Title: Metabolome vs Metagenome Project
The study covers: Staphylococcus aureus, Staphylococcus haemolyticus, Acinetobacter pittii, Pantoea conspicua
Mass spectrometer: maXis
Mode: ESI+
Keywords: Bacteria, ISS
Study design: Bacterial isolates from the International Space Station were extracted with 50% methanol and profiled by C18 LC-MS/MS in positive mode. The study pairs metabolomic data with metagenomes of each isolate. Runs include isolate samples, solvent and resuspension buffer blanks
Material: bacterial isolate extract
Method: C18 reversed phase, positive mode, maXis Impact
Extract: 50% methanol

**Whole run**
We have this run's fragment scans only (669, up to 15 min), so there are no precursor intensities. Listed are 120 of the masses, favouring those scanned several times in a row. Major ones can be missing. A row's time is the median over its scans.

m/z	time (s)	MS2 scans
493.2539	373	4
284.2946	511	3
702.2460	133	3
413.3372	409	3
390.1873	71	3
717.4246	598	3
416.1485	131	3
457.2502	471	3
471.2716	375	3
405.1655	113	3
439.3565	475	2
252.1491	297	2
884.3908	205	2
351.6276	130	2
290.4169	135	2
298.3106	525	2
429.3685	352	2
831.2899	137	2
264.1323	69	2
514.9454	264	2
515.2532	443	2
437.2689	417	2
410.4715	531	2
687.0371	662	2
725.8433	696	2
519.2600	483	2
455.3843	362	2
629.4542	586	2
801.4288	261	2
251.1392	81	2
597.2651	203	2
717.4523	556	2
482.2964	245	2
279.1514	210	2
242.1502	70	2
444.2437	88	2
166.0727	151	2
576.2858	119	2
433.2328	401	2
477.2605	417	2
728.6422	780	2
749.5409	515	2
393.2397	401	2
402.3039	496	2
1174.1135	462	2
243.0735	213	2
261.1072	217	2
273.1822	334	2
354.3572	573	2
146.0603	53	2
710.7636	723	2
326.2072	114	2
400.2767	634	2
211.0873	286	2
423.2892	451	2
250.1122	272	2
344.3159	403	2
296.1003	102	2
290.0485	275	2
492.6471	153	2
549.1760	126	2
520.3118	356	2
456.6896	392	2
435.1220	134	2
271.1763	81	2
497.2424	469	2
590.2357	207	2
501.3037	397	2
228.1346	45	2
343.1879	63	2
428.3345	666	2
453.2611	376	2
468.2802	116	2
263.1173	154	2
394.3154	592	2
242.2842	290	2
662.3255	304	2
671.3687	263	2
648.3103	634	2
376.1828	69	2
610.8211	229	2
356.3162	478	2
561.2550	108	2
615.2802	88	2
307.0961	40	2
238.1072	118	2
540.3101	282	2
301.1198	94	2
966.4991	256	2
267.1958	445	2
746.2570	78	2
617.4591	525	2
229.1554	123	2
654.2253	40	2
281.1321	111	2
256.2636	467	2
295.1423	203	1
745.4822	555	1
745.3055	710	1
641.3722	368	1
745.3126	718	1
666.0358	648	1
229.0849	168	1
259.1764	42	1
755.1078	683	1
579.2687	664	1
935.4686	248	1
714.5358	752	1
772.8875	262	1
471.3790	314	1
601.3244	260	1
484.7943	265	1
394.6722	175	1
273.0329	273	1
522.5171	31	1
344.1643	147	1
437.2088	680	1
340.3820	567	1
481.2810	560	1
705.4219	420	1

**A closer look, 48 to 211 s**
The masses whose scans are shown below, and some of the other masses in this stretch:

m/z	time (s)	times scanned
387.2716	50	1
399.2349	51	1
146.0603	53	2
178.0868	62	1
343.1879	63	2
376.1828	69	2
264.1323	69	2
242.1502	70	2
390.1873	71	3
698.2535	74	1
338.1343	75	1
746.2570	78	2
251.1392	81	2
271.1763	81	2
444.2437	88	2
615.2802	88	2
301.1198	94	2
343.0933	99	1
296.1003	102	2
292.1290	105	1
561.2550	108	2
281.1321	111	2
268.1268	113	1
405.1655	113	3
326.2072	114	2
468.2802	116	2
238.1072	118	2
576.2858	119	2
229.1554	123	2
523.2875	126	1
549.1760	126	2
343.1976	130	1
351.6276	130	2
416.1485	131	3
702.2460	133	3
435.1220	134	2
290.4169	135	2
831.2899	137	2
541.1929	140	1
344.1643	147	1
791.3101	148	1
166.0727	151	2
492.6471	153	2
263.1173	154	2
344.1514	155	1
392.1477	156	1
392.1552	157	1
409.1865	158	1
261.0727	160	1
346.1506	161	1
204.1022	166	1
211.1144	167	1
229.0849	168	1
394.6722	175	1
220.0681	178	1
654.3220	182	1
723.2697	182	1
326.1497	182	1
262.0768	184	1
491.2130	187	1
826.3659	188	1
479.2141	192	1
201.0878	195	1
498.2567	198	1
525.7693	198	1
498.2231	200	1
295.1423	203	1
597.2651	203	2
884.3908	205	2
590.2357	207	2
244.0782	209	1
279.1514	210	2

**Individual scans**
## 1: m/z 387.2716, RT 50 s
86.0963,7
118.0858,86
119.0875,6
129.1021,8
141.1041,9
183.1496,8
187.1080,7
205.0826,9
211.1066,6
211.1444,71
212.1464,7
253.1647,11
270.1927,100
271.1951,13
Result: Small ions: 118.0858 C5H12NO2+, 86.0963 C5H12N+.

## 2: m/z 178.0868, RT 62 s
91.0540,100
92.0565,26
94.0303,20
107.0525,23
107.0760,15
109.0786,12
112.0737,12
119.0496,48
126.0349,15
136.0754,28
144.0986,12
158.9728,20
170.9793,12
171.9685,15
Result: Ion formula C10H12NO2+; adduct and structure open. Much of the strong signal is not assigned to this ion.

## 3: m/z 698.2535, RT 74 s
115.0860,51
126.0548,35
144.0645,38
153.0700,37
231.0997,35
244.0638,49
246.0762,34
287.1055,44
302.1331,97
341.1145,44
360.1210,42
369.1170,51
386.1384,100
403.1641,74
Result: Small ions: 144.0645 C6H10NO3+, 115.0860 C5H11N2O+.

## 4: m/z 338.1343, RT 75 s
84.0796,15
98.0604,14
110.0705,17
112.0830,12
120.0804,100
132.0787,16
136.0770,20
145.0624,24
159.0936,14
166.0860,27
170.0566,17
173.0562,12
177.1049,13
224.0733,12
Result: Tentative composition C15H20N3O6+.
Ranked candidates for C15H19N3O6 [M+H]+:
- Asp-Gly-Phe, NC(CC(=O)O)C(=O)NCC(=O)NC(Cc1ccccc1)C(=O)O 9%
- Phe-Gly-Asp, NC(Cc1ccccc1)C(=O)NCC(=O)NC(CC(=O)O)C(=O)O 7%
- Gly-Asp-Phe, NCC(=O)NC(CC(=O)O)C(=O)NC(Cc1ccccc1)C(=O)O 6%
- Gly-Phe-Asp, NCC(=O)NC(Cc1ccccc1)C(=O)NC(CC(=O)O)C(=O)O 5%
- other 73%
Fragment ions:
- 98.0604 C5H8NO+
- 110.0705 C5H8N3+
- 120.0804 C8H10N+
- 145.0624 C8H7N3+•
- 166.0860 C9H12NO2+ loss of C6H8N2O4
- 170.0566 C6H8N3O3+ loss of C9H12O3
- 173.0562 C6H9N2O4+ loss of C9H11NO2

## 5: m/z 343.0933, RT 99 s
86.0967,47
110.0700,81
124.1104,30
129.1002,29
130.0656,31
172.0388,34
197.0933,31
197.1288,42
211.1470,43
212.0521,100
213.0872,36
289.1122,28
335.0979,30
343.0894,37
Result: Likely formula C12H20N2O6S ([M+Na]+, ion C12H20N2NaO6S+). Likely class: Carboxylic acids and derivatives. Another ion of the same compound would help confirm this.
Fragment ions:
- 86.0967 C5H12N+
- 124.1104 C6H15NNa+
- 130.0656 C9H8N+
- 172.0388 C10H6NO2+
- 197.1288 C10H17N2O2+ loss of C2H3NaO4S
- 212.0521 C7H11NNaO5+ loss of C5H9NOS
- 213.0872 C9H13N2O4+ loss of C3H7NaO2S
- 343.0894 C12H20N2NaO6S+ precursor

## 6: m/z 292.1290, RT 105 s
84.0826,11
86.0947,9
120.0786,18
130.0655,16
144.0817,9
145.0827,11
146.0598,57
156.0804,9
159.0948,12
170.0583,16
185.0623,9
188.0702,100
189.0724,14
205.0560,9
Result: Likely formula C14H17N3O4 ([M+H]+, ion C14H18N3O4+). Likely class: Carboxylic acids and derivatives.
Ranked candidates for C14H17N3O4 [M+H]+:
- NC(CO)C(=O)NC(Cc1c[nH]c2ccccc12)C(=O)O 14%
- CC(NNC(Cc1c[nH]c2ccccc12)C(=O)O)C(=O)O 3%
- other 83%
Fragment ions:
- 130.0655 C9H8N+ loss of C5H10N2O4
- 146.0598 C9H8NO+ loss of C5H10N2O3
- 156.0804 C11H10N+ loss of C3H8N2O4
- 188.0702 C11H10NO2+ loss of C3H8N2O2

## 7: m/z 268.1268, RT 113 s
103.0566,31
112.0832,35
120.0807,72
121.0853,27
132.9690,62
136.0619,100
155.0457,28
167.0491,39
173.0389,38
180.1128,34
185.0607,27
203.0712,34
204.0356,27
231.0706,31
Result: No annotation.

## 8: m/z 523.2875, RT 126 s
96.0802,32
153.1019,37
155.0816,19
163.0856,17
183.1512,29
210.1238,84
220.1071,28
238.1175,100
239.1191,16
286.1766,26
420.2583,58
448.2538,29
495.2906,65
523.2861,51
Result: Mass differences fit CO to 495.2906, C2H5NO2 to 448.2538. Small ions: 96.0802 C6H10N+.

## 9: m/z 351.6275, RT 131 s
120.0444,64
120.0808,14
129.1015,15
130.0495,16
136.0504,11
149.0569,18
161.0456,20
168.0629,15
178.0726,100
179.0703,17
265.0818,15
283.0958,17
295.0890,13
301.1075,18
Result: Small ions: 130.0495 C5H8NO3+, 120.0808 C8H10N+.

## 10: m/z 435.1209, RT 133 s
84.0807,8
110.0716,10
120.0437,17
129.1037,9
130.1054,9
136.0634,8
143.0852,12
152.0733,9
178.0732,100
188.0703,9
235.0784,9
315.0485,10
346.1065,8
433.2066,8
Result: Small ions: 143.0852 C11H11+, 84.0807 C5H10N+.

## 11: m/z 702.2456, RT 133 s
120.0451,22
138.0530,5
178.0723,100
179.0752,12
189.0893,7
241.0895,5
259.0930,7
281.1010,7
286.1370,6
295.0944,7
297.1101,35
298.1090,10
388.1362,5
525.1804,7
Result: Tentative composition C29H36N9O12+.
Ranked candidates for C29H35N9O12 [M+H]+:
- Nc1nc2c(c(=O)[nH]1)N=C(CNc1ccc(C(=O)NC(CCC(=O)NC(CCC(=O)NC(CCC(=O)O)C(=O)O)C(=O)O)C(=O)O)cc1)CN2 32%
- other 68%
Fragment ions:
- 120.0451 C7H6NO+
- 178.0723 C7H8N5O+
- 281.1010 C14H17O6+

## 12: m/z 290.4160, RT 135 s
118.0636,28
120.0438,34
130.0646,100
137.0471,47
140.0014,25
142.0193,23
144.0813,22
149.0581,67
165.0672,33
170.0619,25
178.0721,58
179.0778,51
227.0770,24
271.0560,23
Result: Not annotated.

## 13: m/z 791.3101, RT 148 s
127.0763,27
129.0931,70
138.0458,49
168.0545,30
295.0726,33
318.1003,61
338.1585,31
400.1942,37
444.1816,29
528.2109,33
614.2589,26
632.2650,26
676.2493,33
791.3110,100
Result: Not annotated.

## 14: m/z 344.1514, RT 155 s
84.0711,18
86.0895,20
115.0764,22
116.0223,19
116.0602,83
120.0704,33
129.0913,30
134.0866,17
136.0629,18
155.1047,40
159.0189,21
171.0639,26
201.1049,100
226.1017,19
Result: Small ions: 129.0913 C7H13O2+.

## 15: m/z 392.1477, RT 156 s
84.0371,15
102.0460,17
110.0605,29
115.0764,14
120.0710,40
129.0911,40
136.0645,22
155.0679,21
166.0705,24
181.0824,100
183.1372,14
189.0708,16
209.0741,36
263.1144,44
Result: Small ions: 129.0911 C7H13O2+, 110.0605 C6H8NO+.

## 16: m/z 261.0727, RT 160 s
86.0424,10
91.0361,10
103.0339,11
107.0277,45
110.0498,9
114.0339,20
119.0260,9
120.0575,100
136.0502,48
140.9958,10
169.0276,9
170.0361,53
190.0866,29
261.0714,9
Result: No confident match or formula.

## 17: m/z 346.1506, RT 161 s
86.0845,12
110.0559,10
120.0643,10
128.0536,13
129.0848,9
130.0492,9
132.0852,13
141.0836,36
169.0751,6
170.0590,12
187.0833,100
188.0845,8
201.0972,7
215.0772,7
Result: Small ions: 130.0492 C5H8NO3+.

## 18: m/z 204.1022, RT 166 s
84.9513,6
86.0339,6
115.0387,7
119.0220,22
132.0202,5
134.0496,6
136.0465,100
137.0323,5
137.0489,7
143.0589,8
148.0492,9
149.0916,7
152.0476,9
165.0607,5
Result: Tentative composition C12H14NO2+. Much of the strong signal is not assigned to this ion.

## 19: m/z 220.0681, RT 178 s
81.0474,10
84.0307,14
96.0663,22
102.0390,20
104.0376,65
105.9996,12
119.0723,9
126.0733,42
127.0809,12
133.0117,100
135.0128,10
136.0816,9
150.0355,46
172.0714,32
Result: Unknown.

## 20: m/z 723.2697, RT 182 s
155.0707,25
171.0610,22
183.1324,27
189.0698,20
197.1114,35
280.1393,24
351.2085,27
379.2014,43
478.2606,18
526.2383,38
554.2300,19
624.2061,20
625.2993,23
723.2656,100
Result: Small ions: 155.0707 C8H11O3+.

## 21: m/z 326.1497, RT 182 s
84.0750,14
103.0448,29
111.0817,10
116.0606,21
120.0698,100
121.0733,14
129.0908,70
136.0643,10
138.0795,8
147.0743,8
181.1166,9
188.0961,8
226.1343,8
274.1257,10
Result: Tentative composition C18H20N3O3+. Much of the strong signal is not assigned to this ion.

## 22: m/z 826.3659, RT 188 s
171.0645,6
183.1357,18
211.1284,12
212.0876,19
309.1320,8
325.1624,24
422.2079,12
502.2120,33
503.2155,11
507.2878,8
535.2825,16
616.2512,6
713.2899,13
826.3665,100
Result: Unassigned.

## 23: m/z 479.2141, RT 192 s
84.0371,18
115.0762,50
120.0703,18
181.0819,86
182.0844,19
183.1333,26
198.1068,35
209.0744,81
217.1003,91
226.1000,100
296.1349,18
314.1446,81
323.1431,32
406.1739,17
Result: No annotation.

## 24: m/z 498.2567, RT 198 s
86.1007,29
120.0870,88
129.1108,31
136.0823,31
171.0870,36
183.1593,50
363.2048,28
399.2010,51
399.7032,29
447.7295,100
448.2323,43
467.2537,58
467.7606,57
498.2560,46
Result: Small ions: 171.0870 C6H11N4O2+.

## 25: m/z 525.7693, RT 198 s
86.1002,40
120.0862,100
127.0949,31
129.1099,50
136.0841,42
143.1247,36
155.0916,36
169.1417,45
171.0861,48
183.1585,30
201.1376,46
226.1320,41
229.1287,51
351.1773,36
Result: Unassigned.

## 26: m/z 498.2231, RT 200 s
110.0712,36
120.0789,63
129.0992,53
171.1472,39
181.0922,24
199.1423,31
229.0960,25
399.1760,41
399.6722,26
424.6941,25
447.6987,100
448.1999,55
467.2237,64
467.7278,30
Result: No annotation.

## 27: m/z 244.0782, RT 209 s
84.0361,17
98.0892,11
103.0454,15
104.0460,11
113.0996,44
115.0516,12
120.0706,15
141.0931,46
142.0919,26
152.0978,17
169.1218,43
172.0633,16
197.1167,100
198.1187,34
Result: Unknown.

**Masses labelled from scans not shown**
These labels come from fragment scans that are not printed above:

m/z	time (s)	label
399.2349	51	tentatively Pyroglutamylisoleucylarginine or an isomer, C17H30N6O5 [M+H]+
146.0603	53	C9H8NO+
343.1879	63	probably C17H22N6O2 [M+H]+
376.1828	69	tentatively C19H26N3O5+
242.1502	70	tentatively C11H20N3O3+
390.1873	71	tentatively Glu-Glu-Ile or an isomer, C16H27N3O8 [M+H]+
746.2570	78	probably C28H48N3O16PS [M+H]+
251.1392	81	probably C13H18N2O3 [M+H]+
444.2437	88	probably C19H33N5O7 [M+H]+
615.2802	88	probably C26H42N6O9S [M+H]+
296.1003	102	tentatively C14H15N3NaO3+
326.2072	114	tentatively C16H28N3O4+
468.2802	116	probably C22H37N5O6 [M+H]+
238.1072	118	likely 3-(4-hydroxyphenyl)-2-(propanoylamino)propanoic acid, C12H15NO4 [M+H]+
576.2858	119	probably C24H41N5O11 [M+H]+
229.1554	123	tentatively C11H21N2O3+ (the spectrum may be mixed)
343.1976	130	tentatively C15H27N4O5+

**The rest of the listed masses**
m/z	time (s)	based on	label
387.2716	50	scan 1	not assigned
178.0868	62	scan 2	probably C10H12NO2+ (the spectrum may be mixed)
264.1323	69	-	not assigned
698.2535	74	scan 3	not assigned
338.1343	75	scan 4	tentatively C15H20N3O6+
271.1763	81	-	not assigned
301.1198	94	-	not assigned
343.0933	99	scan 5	probably C12H20N2O6S [M+Na]+
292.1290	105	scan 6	probably C14H17N3O4 [M+H]+
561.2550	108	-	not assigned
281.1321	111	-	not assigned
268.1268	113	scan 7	not assigned
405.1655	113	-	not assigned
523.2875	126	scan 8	not assigned
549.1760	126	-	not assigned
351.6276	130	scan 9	not assigned
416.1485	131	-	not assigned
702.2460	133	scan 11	tentatively C29H36N9O12+
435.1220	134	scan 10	not assigned
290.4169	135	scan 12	not assigned
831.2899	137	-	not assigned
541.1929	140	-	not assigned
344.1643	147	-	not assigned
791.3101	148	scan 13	not assigned
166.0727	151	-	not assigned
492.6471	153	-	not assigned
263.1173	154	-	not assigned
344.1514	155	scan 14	not assigned
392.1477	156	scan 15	not assigned
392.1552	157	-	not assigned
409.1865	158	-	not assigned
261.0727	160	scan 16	not assigned
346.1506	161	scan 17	not assigned
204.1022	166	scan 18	tentatively C12H14NO2+ (the spectrum may be mixed)
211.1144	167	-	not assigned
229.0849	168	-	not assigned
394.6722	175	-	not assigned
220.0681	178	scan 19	not assigned
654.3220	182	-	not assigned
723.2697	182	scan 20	not assigned
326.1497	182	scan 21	tentatively C18H20N3O3+ (the spectrum may be mixed)
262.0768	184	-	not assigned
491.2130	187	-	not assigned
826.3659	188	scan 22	not assigned
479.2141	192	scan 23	not assigned
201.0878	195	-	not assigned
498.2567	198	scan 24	not assigned
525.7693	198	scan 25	not assigned
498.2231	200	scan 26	not assigned
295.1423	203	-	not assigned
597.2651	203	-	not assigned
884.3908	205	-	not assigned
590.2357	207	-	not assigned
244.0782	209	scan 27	not assigned
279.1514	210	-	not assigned